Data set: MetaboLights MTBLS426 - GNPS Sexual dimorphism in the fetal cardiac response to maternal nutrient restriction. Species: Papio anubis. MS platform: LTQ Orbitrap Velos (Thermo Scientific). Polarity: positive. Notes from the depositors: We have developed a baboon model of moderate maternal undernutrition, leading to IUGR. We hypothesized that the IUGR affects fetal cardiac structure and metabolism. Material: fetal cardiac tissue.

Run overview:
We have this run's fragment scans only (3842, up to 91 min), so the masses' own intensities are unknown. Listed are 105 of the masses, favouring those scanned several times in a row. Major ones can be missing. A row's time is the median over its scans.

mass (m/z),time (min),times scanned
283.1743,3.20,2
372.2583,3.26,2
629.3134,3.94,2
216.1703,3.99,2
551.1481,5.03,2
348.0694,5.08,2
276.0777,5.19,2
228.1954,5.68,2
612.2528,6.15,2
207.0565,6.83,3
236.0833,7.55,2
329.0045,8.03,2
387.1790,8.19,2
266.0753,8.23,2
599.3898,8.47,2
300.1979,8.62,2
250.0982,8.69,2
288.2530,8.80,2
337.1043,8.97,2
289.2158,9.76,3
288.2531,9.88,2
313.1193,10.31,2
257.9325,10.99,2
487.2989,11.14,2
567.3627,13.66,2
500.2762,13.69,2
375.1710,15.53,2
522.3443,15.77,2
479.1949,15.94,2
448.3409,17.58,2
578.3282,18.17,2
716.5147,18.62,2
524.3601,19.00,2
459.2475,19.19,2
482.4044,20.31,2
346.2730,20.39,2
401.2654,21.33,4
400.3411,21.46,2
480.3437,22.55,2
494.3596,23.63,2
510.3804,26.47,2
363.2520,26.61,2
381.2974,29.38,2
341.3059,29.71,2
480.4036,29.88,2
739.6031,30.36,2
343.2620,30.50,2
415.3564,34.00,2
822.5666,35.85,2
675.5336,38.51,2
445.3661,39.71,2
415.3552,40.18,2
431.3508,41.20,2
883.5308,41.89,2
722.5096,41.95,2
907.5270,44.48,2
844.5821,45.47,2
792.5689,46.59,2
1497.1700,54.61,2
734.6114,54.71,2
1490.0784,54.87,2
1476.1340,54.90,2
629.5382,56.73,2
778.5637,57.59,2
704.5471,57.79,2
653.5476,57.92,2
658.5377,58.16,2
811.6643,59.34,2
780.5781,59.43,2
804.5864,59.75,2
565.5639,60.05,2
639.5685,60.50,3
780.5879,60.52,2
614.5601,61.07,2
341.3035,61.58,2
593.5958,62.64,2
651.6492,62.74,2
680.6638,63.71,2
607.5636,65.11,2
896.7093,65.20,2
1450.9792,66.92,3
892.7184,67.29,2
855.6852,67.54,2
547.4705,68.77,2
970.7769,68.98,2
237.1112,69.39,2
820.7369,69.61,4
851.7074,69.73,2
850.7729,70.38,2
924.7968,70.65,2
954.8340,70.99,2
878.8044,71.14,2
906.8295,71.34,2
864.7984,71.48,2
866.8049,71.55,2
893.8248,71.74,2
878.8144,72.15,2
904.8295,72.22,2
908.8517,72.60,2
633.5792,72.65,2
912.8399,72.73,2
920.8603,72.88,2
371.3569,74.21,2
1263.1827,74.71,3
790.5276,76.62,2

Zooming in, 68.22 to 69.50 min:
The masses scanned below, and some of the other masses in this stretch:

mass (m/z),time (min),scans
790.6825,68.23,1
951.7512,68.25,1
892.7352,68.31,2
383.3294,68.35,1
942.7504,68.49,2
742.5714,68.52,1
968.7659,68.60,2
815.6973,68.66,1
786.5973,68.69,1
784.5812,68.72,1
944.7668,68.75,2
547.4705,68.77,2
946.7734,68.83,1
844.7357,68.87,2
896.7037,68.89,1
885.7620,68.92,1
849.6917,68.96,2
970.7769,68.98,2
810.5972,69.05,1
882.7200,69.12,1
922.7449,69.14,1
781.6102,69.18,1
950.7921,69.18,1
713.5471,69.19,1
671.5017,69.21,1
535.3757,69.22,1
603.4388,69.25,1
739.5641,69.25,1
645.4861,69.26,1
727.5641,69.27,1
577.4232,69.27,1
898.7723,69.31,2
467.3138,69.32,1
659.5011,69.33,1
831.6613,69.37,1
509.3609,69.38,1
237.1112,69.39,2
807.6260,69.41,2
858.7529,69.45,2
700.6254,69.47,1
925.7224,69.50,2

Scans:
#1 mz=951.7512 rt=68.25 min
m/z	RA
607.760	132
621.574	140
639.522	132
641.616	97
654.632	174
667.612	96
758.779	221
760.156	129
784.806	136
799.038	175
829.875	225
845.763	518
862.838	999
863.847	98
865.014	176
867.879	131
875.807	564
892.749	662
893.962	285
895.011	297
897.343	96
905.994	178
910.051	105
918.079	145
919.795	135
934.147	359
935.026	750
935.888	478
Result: Ion formula probably C55H104N2O8P+. Some main peaks are unassigned, so the spectrum may be mixed.

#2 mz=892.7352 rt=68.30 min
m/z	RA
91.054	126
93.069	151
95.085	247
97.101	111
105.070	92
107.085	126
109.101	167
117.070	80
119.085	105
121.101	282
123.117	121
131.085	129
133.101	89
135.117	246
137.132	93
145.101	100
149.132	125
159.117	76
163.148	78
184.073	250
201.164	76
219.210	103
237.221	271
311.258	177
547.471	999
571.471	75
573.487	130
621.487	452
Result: triacylglycerol; TG 54:8; C57H94O6; [M+NH4]+.
Annotated peaks:
  621.487 C41H65O4+
  573.487 C37H65O4+
  571.471 C37H63O4+
  547.471 C35H63O4+
  311.258 C19H35O3+
  237.221 C16H29O+
  219.210 C16H27+
  201.164 C15H21+
  163.148 C12H19+
  159.117 C12H15+
  149.132 C11H17+
  145.101 C11H13+
  137.132 C10H17+
  135.117 C10H15+
  133.101 C10H13+
  131.085 C10H11+
  123.117 C9H15+
  121.101 C9H13+
  119.085 C9H11+
  117.070 C9H9+
  109.101 C8H13+
  107.085 C8H11+
  105.070 C8H9+
  97.101 C7H13+
  95.085 C7H11+
  93.069 C7H9+
  91.054 C7H7+

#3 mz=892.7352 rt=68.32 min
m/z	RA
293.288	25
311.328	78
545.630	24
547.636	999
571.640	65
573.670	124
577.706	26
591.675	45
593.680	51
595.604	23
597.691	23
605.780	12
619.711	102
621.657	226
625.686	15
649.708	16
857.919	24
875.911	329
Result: Ion formula probably C57H98NO6+.

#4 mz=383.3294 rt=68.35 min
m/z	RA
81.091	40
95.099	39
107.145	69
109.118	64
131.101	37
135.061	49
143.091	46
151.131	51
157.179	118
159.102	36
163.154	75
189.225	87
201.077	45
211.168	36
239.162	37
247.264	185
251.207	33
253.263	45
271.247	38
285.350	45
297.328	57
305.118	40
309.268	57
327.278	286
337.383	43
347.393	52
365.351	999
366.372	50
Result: Ion formula probably C27H43O+. A better scan would help confirm this. Some main peaks are unassigned, so the spectrum may be mixed.

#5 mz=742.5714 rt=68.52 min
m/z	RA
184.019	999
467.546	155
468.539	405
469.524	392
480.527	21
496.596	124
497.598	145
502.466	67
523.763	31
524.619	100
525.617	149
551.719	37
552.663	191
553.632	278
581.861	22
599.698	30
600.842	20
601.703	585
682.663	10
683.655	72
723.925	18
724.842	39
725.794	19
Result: Ion formula probably C42H81NO7P+. Some main peaks are unassigned, so the spectrum may be mixed.

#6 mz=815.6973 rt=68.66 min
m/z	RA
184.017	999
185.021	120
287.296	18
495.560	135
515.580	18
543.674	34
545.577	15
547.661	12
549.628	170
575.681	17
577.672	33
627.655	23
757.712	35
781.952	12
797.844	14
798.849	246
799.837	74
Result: Ion formula probably C47H96N2O6P+.

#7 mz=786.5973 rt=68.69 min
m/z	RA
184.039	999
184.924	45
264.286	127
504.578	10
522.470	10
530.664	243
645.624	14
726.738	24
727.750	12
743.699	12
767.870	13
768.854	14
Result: Ion formula probably C44H85NO8P+. Class: Glycerophospholipids.
Annotated peaks:
  184.039 C11H6NO2+

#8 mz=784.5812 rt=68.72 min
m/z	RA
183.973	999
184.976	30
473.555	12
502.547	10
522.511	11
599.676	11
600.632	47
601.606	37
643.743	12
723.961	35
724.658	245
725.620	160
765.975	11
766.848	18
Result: Ion formula probably C44H83NO8P+. A better scan would help confirm this. Some main peaks are unassigned, so the spectrum may be mixed.

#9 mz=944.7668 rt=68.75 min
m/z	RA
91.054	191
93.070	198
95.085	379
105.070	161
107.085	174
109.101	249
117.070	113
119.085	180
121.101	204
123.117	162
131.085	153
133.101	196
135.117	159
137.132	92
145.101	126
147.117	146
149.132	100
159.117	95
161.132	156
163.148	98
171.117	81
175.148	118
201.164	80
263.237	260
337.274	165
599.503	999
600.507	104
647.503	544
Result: Level 3: TG 58:10 | C61H98O6 | [M+NH4]+.
Annotated peaks:
  647.503 C43H67O4+
  599.503 C39H67O4+
  337.274 C21H37O3+
  263.237 C18H31O+
  201.164 C15H21+
  175.148 C13H19+
  171.117 C13H15+
  163.148 C12H19+
  161.132 C12H17+
  159.117 C12H15+
  149.132 C11H17+
  147.117 C11H15+
  145.101 C11H13+
  137.132 C10H17+
  135.117 C10H15+
  133.101 C10H13+
  131.085 C10H11+
  123.117 C9H15+
  121.101 C9H13+
  119.085 C9H11+
  117.070 C9H9+
  109.101 C8H13+
  107.085 C8H11+
  105.070 C8H9+
  95.085 C7H11+
  93.070 C7H9+
  91.054 C7H7+

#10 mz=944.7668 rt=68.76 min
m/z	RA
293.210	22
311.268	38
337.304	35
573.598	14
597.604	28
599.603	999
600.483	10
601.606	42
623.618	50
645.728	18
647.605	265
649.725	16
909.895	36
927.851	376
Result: Composition C61H102NO6+; not identified further. A better scan would help confirm this.

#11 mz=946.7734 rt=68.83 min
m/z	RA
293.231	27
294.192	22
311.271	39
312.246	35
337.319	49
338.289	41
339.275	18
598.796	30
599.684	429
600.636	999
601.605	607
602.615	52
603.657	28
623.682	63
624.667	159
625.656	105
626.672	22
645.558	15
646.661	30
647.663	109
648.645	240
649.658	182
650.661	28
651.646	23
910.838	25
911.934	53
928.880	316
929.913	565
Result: Ion formula probably C61H102NO6+. The selected precursor is its M+2 isotope peak.

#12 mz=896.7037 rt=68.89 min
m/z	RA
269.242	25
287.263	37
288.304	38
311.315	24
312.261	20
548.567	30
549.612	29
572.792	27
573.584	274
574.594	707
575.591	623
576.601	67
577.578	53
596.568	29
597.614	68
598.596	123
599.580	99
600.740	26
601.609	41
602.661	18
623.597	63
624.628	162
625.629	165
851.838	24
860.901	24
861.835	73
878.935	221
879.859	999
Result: Ion formula probably C52H99NO8P+. A better scan would help confirm this.

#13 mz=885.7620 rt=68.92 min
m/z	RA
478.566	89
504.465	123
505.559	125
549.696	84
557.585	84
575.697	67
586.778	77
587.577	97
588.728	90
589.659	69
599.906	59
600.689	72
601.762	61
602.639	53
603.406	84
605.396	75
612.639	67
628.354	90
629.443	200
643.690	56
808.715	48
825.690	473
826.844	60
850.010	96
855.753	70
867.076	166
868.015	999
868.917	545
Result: Ion formula probably C55H101N2O6+. Another ion of the same compound would help confirm this.

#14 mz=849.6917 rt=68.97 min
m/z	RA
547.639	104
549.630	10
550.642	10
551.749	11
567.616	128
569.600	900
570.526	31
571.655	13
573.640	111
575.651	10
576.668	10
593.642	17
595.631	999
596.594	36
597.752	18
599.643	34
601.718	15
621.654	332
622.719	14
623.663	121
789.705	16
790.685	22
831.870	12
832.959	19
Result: Composition C53H94NaO6+; not identified further. A better scan would help confirm this.

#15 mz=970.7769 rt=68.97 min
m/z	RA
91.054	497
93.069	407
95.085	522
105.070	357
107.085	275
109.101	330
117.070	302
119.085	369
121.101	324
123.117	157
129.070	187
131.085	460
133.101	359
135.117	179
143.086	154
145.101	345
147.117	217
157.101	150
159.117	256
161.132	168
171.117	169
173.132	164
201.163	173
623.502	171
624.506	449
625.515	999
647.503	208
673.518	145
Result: Lipid: TG 60:11 (C63H100O6, [M+NH4]+).
Annotated peaks:
  673.518 C45H69O4+
  647.503 C43H67O4+
  625.515 C41H69O4+
  623.502 C41H67O4+
  201.163 C15H21+
  173.132 C13H17+
  171.117 C13H15+
  161.132 C12H17+
  159.117 C12H15+
  157.101 C12H13+
  147.117 C11H15+
  145.101 C11H13+
  143.086 C11H11+
  135.117 C10H15+
  133.101 C10H13+
  131.085 C10H11+
  129.070 C10H9+
  123.117 C9H15+
  121.101 C9H13+
  119.085 C9H11+
  117.070 C9H9+
  109.101 C8H13+
  107.085 C8H11+
  105.070 C8H9+
  95.085 C7H11+
  93.069 C7H9+
  91.054 C7H7+

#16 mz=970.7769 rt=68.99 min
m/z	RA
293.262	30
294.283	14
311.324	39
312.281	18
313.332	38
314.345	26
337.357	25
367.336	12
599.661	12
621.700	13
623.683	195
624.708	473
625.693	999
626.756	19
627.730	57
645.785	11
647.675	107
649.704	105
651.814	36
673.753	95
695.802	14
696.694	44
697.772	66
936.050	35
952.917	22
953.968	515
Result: Composition C63H104NO6+; not identified further. A better scan would help confirm this.

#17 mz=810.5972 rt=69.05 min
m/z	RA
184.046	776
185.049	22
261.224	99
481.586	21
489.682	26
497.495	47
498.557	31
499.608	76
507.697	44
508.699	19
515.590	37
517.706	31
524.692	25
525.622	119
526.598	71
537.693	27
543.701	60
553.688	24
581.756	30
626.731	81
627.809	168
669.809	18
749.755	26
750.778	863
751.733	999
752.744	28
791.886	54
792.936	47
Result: Ion formula probably C46H85NO8P+. Some main peaks are unassigned, so the spectrum may be mixed.

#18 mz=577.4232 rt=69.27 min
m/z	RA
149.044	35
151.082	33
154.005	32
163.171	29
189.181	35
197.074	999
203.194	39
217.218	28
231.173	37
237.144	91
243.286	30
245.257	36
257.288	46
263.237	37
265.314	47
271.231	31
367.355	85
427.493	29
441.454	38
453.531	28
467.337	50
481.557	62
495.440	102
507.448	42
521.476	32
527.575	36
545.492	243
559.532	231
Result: Composition C38H57O4+; not identified further. A better scan would help confirm this. Some main peaks are unassigned, so the spectrum may be mixed.

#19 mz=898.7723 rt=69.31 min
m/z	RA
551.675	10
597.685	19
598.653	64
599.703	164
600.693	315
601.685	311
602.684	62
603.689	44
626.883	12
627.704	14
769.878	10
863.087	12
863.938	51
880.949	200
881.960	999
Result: Ion formula probably C57H102NO6+. The selected precursor is its M+2 isotope peak.

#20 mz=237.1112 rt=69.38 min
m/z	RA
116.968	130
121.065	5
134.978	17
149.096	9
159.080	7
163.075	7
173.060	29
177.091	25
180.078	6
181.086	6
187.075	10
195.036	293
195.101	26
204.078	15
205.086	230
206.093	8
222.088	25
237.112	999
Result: Ion C13H17O4+, likely [M+H]+ of C13H16O4; structure open.

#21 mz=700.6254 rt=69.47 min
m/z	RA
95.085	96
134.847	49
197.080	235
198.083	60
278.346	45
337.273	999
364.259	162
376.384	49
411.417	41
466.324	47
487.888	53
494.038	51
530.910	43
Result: Low-mass fragments fit 95.085 C7H11+. Formula candidates: C45H82NO4+, score 0.13.

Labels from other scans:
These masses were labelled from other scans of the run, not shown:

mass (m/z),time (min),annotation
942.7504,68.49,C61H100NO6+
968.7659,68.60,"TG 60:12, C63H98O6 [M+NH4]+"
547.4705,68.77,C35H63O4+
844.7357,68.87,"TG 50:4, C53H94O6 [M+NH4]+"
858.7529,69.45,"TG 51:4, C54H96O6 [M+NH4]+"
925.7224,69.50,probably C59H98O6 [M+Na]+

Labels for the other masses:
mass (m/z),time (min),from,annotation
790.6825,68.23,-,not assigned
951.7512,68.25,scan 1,tentatively C55H104N2O8P+ (the spectrum may be mixed)
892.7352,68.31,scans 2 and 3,"TG 54:8, C57H94O6 [M+NH4]+"
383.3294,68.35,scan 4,tentatively C27H43O+ (the spectrum may be mixed)
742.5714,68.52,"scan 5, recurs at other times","tentatively C42H81NO7P+ (the spectrum may be mixed) (perhaps background, or a peak's tail)"
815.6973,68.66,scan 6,tentatively C47H96N2O6P+
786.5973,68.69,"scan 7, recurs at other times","tentatively C44H85NO8P+ (perhaps background, or a peak's tail)"
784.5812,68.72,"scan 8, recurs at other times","tentatively C44H83NO8P+ (the spectrum may be mixed) (perhaps background, or a peak's tail)"
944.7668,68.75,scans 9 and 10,"TG 58:10, C61H98O6 [M+NH4]+"
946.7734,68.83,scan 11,perhaps an isotope peak of C61H102NO6+
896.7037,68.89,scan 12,tentatively C52H99NO8P+
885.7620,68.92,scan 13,tentatively C55H101N2O6+
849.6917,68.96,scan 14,probably C53H94NaO6+
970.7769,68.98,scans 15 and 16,"TG 60:11, C63H100O6 [M+NH4]+"
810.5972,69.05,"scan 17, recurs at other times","tentatively C46H85NO8P+ (the spectrum may be mixed) (perhaps background, or a peak's tail)"
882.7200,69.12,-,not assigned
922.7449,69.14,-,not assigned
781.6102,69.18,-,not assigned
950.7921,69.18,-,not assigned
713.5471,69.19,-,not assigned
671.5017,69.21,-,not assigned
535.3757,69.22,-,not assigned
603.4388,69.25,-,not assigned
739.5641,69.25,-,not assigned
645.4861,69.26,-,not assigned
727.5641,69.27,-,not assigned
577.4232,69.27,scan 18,probably C38H57O4+ (the spectrum may be mixed)
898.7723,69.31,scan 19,perhaps an isotope peak of C57H102NO6+
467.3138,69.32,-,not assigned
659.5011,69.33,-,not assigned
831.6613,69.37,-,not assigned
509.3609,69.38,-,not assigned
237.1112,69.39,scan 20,probably C13H16O4 [M+H]+
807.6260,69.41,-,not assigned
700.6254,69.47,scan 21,not assigned